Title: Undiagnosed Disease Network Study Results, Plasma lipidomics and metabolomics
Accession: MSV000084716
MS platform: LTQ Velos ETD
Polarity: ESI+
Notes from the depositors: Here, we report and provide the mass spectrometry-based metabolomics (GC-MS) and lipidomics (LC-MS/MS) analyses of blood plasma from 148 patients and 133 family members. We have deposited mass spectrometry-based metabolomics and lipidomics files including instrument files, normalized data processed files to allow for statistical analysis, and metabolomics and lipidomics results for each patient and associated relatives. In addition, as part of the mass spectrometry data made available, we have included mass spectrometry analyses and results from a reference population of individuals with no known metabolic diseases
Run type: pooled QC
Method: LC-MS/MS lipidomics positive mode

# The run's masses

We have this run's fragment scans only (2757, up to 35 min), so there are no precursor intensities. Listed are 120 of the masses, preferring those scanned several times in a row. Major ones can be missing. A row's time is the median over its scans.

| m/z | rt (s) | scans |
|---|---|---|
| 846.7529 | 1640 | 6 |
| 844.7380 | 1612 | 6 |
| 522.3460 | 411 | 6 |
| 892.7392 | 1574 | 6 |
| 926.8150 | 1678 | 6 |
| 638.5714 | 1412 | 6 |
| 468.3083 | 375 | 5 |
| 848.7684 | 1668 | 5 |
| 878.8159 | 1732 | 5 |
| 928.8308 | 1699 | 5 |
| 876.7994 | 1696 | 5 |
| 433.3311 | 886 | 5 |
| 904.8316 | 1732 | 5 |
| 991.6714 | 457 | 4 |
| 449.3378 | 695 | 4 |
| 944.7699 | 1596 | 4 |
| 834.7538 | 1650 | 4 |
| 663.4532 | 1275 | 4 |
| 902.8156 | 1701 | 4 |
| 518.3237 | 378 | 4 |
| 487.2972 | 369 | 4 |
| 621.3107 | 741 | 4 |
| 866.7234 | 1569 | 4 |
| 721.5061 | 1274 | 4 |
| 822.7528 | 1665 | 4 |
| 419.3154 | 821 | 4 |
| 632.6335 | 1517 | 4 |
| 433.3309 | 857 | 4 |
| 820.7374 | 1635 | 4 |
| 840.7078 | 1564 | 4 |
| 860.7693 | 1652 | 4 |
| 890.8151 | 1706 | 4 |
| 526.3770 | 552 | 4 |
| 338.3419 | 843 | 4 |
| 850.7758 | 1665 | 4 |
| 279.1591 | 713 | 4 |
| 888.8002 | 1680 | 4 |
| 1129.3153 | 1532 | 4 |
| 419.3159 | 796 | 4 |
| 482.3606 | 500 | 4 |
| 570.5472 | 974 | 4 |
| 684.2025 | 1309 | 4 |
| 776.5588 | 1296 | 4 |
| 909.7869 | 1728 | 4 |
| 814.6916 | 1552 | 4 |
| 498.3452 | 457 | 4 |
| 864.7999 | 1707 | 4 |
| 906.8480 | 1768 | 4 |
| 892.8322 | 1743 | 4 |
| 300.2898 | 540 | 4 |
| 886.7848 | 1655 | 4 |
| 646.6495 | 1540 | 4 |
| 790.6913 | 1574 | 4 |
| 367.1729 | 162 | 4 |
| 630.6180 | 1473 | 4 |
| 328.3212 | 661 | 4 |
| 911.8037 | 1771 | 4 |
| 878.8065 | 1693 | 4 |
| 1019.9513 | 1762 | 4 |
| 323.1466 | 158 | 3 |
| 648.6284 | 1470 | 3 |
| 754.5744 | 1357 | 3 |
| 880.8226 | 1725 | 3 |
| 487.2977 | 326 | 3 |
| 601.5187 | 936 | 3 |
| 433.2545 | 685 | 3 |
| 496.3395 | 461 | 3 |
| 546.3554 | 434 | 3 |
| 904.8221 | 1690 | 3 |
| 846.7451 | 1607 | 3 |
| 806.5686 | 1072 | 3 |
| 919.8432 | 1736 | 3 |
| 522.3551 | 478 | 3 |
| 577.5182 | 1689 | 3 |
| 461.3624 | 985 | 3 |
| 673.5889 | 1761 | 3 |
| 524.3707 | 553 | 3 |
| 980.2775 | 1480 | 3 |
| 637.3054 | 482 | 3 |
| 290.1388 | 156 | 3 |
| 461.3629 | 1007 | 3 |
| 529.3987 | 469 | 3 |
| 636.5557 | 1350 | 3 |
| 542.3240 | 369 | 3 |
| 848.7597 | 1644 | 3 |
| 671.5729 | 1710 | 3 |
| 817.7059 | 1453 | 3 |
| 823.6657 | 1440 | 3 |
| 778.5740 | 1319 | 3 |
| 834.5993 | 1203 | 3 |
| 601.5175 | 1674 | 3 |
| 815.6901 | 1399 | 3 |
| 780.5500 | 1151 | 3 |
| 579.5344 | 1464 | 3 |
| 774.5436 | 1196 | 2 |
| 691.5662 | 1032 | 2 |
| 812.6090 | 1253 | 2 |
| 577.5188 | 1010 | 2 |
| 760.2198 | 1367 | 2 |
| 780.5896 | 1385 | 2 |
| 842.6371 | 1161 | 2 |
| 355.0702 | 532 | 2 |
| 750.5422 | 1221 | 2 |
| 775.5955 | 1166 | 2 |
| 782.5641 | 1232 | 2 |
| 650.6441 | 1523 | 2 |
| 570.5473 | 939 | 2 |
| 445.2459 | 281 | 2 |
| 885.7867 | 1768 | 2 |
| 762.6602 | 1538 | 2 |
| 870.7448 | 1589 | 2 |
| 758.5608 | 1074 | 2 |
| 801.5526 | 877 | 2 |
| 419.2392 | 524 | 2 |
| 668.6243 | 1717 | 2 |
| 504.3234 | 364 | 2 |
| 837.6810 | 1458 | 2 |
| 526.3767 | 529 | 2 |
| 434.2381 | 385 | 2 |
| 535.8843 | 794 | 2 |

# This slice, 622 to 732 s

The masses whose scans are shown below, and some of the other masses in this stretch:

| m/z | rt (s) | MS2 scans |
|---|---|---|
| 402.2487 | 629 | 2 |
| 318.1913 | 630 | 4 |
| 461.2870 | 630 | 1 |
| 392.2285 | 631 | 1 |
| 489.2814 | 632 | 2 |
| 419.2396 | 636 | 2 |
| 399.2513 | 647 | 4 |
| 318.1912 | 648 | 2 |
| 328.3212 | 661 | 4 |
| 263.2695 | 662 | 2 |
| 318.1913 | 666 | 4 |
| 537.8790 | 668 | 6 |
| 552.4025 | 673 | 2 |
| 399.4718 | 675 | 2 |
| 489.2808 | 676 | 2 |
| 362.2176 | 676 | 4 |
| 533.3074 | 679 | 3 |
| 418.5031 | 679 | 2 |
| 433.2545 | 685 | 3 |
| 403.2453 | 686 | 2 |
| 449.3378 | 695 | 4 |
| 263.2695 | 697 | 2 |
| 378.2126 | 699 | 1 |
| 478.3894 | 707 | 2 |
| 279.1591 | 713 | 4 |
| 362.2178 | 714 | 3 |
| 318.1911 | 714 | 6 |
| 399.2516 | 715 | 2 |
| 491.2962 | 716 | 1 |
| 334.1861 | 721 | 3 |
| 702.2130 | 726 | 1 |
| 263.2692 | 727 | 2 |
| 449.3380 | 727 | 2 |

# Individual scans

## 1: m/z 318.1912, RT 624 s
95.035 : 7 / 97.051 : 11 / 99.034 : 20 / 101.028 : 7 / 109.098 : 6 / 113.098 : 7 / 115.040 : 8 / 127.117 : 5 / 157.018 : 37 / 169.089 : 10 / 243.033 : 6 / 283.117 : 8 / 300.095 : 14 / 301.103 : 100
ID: The ion is C15H28NO6+. This scan alone may not settle the call. Much of the strong signal is not assigned to this ion.

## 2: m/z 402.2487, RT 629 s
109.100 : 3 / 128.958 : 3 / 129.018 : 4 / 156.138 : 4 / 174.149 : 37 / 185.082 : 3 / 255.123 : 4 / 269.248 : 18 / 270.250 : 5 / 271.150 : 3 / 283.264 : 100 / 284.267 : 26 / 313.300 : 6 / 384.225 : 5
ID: Small ions: 174.149 C9H20NO2+. Tentative formulas, best first: C20H36NO7+ 0.35. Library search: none.

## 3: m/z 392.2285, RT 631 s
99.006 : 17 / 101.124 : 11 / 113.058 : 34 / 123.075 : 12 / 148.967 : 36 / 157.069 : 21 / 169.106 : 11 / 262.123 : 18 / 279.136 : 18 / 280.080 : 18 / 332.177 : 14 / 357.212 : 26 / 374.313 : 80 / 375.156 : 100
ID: Best ion formula, uncertain: C18H34NO8+. This scan alone may not settle the call.

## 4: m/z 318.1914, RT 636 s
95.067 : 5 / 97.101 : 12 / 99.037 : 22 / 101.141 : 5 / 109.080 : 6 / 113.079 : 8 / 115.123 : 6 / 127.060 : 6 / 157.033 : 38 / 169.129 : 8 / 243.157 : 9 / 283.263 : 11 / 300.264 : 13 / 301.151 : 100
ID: The ion is C15H28NO6+. This scan alone may not settle the call.

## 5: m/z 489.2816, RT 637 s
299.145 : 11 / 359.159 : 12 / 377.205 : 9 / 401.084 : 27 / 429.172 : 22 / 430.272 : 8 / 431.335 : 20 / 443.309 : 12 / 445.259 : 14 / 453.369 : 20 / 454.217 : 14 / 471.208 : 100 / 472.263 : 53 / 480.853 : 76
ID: Best ion formula, uncertain: C26H42NaO7+. This scan alone may not settle the call.

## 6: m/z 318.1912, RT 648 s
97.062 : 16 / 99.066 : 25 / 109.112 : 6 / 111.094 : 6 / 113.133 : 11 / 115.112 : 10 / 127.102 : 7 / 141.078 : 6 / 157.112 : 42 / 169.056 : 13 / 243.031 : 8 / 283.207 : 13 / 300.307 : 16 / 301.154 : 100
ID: The ion is C15H28NO6+. This scan alone may not settle the call.

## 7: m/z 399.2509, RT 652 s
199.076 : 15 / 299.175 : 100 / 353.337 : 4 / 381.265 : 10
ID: Best ion formula, uncertain: C18H40O7P+. This scan alone may not settle the call.

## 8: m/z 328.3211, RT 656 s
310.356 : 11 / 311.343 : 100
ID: Best ion formula, uncertain: C20H42NO2+. Much of the strong signal is not assigned to this ion.

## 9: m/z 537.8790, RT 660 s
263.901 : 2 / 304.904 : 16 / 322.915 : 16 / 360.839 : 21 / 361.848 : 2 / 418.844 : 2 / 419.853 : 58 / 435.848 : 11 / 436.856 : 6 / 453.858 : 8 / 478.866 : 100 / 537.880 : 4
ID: Reads as inorganic or metal-containing ion. Confidence 0.80.

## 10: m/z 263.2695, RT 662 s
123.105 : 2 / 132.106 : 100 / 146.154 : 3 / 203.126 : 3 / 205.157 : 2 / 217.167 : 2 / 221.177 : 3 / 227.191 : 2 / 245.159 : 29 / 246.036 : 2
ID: Best ion formula, uncertain: C14H35N2O2+. This scan alone may not settle the call. Much of the strong signal is not assigned to this ion.

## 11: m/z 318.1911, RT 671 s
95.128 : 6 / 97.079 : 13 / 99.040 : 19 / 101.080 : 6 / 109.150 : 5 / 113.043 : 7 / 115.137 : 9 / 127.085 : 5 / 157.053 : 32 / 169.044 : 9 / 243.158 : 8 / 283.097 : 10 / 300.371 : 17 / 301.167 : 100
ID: The ion is C15H28NO6+. This scan alone may not settle the call.

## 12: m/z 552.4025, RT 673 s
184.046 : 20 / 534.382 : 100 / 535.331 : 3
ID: Best ion formula, uncertain: C28H59NO7P+. Much of the strong signal is not assigned to this ion.

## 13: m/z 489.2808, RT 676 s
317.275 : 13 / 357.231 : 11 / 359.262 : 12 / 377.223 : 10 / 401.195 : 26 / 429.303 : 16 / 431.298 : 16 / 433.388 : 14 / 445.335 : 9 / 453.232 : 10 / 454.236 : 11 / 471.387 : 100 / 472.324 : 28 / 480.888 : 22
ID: Best ion formula, uncertain: C26H42NaO7+. This scan alone may not settle the call.

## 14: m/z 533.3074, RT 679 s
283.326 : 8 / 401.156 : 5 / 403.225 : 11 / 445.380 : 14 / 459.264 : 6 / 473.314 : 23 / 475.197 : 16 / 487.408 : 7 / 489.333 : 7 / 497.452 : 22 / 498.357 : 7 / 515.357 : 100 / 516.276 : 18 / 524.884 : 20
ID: Best ion formula, uncertain: C28H46NaO8+. This scan alone may not settle the call.

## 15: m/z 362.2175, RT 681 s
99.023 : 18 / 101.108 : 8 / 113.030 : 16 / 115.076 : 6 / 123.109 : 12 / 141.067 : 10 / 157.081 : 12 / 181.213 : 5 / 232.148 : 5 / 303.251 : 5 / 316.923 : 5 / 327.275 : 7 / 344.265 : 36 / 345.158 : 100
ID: The ion is C17H32NO7+. This scan alone may not settle the call.

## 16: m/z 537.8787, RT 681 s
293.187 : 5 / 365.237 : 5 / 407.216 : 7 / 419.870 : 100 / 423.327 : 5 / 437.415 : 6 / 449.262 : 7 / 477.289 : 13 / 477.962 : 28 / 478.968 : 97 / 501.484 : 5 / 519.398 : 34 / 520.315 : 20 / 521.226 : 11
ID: Reads as inorganic or metal-containing ion. This scan alone may not settle the call. Confidence 0.78.

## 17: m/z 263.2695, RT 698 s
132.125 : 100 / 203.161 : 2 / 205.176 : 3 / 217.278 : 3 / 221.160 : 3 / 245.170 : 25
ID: Best ion formula, uncertain: C14H35N2O2+. This scan alone may not settle the call. Confidence 0.73.

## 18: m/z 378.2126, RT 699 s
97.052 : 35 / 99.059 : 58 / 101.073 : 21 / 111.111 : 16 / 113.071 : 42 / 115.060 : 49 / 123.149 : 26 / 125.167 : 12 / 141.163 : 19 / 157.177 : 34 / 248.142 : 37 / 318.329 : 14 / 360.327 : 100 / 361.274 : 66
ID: Small ions: 141.163 C10H21+, 113.071 C5H9N2O+. Formula: undetermined. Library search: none.

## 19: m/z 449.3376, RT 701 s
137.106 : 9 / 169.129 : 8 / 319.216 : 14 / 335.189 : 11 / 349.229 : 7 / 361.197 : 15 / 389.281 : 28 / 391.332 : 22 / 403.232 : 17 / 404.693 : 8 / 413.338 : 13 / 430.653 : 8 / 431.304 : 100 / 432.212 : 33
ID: Best ion formula, uncertain: C26H45N2O4+. This scan alone may not settle the call. Confidence 0.80.
Peak assignments:
  389.281 C23H37N2O3+ (C3H8O lost)
  391.332 C24H43N2O2+ (C2H2O2 lost)
  431.304 C26H41NO4+•

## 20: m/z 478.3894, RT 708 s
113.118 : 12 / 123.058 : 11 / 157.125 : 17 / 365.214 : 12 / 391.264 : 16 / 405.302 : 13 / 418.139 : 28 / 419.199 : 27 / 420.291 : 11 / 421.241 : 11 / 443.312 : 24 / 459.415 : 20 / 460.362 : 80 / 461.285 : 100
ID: Best ion formula, uncertain: C29H52NO4+. This scan alone may not settle the call. Much of the strong signal is not assigned to this ion.

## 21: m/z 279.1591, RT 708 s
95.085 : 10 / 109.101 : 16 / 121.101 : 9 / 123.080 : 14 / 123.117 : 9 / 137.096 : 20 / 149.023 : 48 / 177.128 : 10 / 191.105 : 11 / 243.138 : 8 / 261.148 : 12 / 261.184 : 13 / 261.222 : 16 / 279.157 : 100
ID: Ion C16H23O4+, likely [M+H]+ of C16H22O4; structure open. Confidence 0.84.
Chance of each structure for C16H22O4 [M+H]+:
  Dibutyl phthalate, CCCCOC(=O)c1ccccc1C(=O)OCCCC (0.12)
  something else (0.88)
Peak assignments:
  95.085 C7H11+ (C9H12O4 lost)
  109.101 C8H13+ (C8H10O4 lost)
  121.101 C9H13+ (C7H10O4 lost)
  123.080 C8H11O+ (C8H12O3 lost)
  123.117 C9H15+ (C7H8O4 lost)
  137.096 C9H13O+ (C7H10O3 lost)
  149.023 C8H5O3+ (C8H18O lost)
  177.128 C12H17O+ (C4H6O3 lost)
  243.138 C16H19O2+ (2 H2O lost)
  261.148 C16H21O3+ (H2O lost)
  279.157 C16H23O4+ (precursor)

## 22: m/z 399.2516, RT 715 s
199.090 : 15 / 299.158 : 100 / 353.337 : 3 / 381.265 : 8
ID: The ion is C18H40O7P+. This scan alone may not settle the call. Much of the strong signal is not assigned to this ion.

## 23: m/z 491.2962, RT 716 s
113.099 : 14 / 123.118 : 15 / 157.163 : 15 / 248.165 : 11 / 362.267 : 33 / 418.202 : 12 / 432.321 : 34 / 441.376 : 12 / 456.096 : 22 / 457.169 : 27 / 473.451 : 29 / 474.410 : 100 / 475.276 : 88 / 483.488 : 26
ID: Formula: undetermined. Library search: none.

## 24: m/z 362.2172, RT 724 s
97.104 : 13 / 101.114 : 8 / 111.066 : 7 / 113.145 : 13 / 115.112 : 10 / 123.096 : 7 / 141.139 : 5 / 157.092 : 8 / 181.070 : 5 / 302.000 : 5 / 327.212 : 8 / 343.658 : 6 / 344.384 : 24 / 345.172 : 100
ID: The ion is C17H32NO7+. This scan alone may not settle the call.

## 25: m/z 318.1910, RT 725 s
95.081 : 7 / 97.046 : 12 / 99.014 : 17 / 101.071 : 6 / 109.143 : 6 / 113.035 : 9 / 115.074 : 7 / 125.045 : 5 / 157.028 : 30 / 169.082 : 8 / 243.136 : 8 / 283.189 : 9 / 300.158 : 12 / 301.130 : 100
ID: The ion is C15H28NO6+. This scan alone may not settle the call. Much of the strong signal is not assigned to this ion.

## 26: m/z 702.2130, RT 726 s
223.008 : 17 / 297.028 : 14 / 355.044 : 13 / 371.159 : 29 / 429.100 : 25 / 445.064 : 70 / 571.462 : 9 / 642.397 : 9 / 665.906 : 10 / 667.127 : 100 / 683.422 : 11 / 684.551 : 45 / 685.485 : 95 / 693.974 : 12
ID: Reads as siloxane background ion. This scan alone may not settle the call. Confidence 0.93.

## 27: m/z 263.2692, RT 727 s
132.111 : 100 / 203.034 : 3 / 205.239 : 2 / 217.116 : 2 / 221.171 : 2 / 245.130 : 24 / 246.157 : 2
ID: Best ion formula, uncertain: C14H35N2O2+. This scan alone may not settle the call. Much of the strong signal is not assigned to this ion.

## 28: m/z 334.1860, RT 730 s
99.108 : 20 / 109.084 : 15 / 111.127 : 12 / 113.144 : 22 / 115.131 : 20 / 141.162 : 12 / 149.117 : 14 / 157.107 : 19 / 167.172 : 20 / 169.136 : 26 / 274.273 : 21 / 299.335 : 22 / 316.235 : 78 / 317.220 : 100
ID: The ion is C15H28NO7+. This scan alone may not settle the call.

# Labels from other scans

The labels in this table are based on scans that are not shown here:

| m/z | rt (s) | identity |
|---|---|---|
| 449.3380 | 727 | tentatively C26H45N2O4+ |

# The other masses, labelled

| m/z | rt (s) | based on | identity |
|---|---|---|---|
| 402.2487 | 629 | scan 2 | unassigned |
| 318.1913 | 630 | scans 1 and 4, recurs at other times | probably C15H28NO6+ (the spectrum may be mixed) (perhaps background, or a peak's tail) |
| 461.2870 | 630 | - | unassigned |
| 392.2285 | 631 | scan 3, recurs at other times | tentatively C18H34NO8+ (perhaps background, or a peak's tail) |
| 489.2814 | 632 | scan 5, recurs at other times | tentatively C26H42NaO7+ (perhaps background, or a peak's tail) |
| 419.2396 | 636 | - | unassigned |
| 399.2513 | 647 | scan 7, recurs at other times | tentatively C18H40O7P+ (perhaps background, or a peak's tail) |
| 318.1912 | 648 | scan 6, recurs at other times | probably C15H28NO6+ (perhaps background, or a peak's tail) |
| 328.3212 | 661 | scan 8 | tentatively C20H42NO2+ (the spectrum may be mixed) |
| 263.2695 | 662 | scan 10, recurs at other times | tentatively C14H35N2O2+ (the spectrum may be mixed) (perhaps background, or a peak's tail) |
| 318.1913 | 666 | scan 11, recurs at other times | probably C15H28NO6+ (perhaps background, or a peak's tail) |
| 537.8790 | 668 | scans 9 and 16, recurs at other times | probably an inorganic or metal-containing ion (perhaps background, or a peak's tail) |
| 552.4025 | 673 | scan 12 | tentatively C28H59NO7P+ (the spectrum may be mixed) |
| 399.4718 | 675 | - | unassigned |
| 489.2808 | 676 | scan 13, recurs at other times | tentatively C26H42NaO7+ (perhaps background, or a peak's tail) |
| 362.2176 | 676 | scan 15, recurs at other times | probably C17H32NO7+ (perhaps background, or a peak's tail) |
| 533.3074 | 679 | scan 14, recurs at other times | tentatively C28H46NaO8+ (perhaps background, or a peak's tail) |
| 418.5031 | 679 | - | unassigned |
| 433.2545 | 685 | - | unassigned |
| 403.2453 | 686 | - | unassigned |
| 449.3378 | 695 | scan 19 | tentatively C26H45N2O4+ |
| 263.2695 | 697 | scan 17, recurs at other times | tentatively C14H35N2O2+ (perhaps background, or a peak's tail) |
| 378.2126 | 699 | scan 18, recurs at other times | unassigned (perhaps background, or a peak's tail) |
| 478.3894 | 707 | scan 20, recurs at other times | tentatively C29H52NO4+ (the spectrum may be mixed) (perhaps background, or a peak's tail) |
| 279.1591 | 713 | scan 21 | probably C16H22O4 [M+H]+ |
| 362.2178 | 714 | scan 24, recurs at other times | probably C17H32NO7+ (perhaps background, or a peak's tail) |
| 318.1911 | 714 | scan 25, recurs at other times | probably C15H28NO6+ (the spectrum may be mixed) (perhaps background, or a peak's tail) |
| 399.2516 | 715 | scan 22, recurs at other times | probably C18H40O7P+ (the spectrum may be mixed) (perhaps background, or a peak's tail) |
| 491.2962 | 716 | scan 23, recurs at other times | unassigned (perhaps background, or a peak's tail) |
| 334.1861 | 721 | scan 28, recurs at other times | probably C15H28NO7+ (perhaps background, or a peak's tail) |
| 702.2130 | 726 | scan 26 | probably a siloxane background ion |
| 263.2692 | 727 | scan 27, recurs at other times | tentatively C14H35N2O2+ (the spectrum may be mixed) (perhaps background, or a peak's tail) |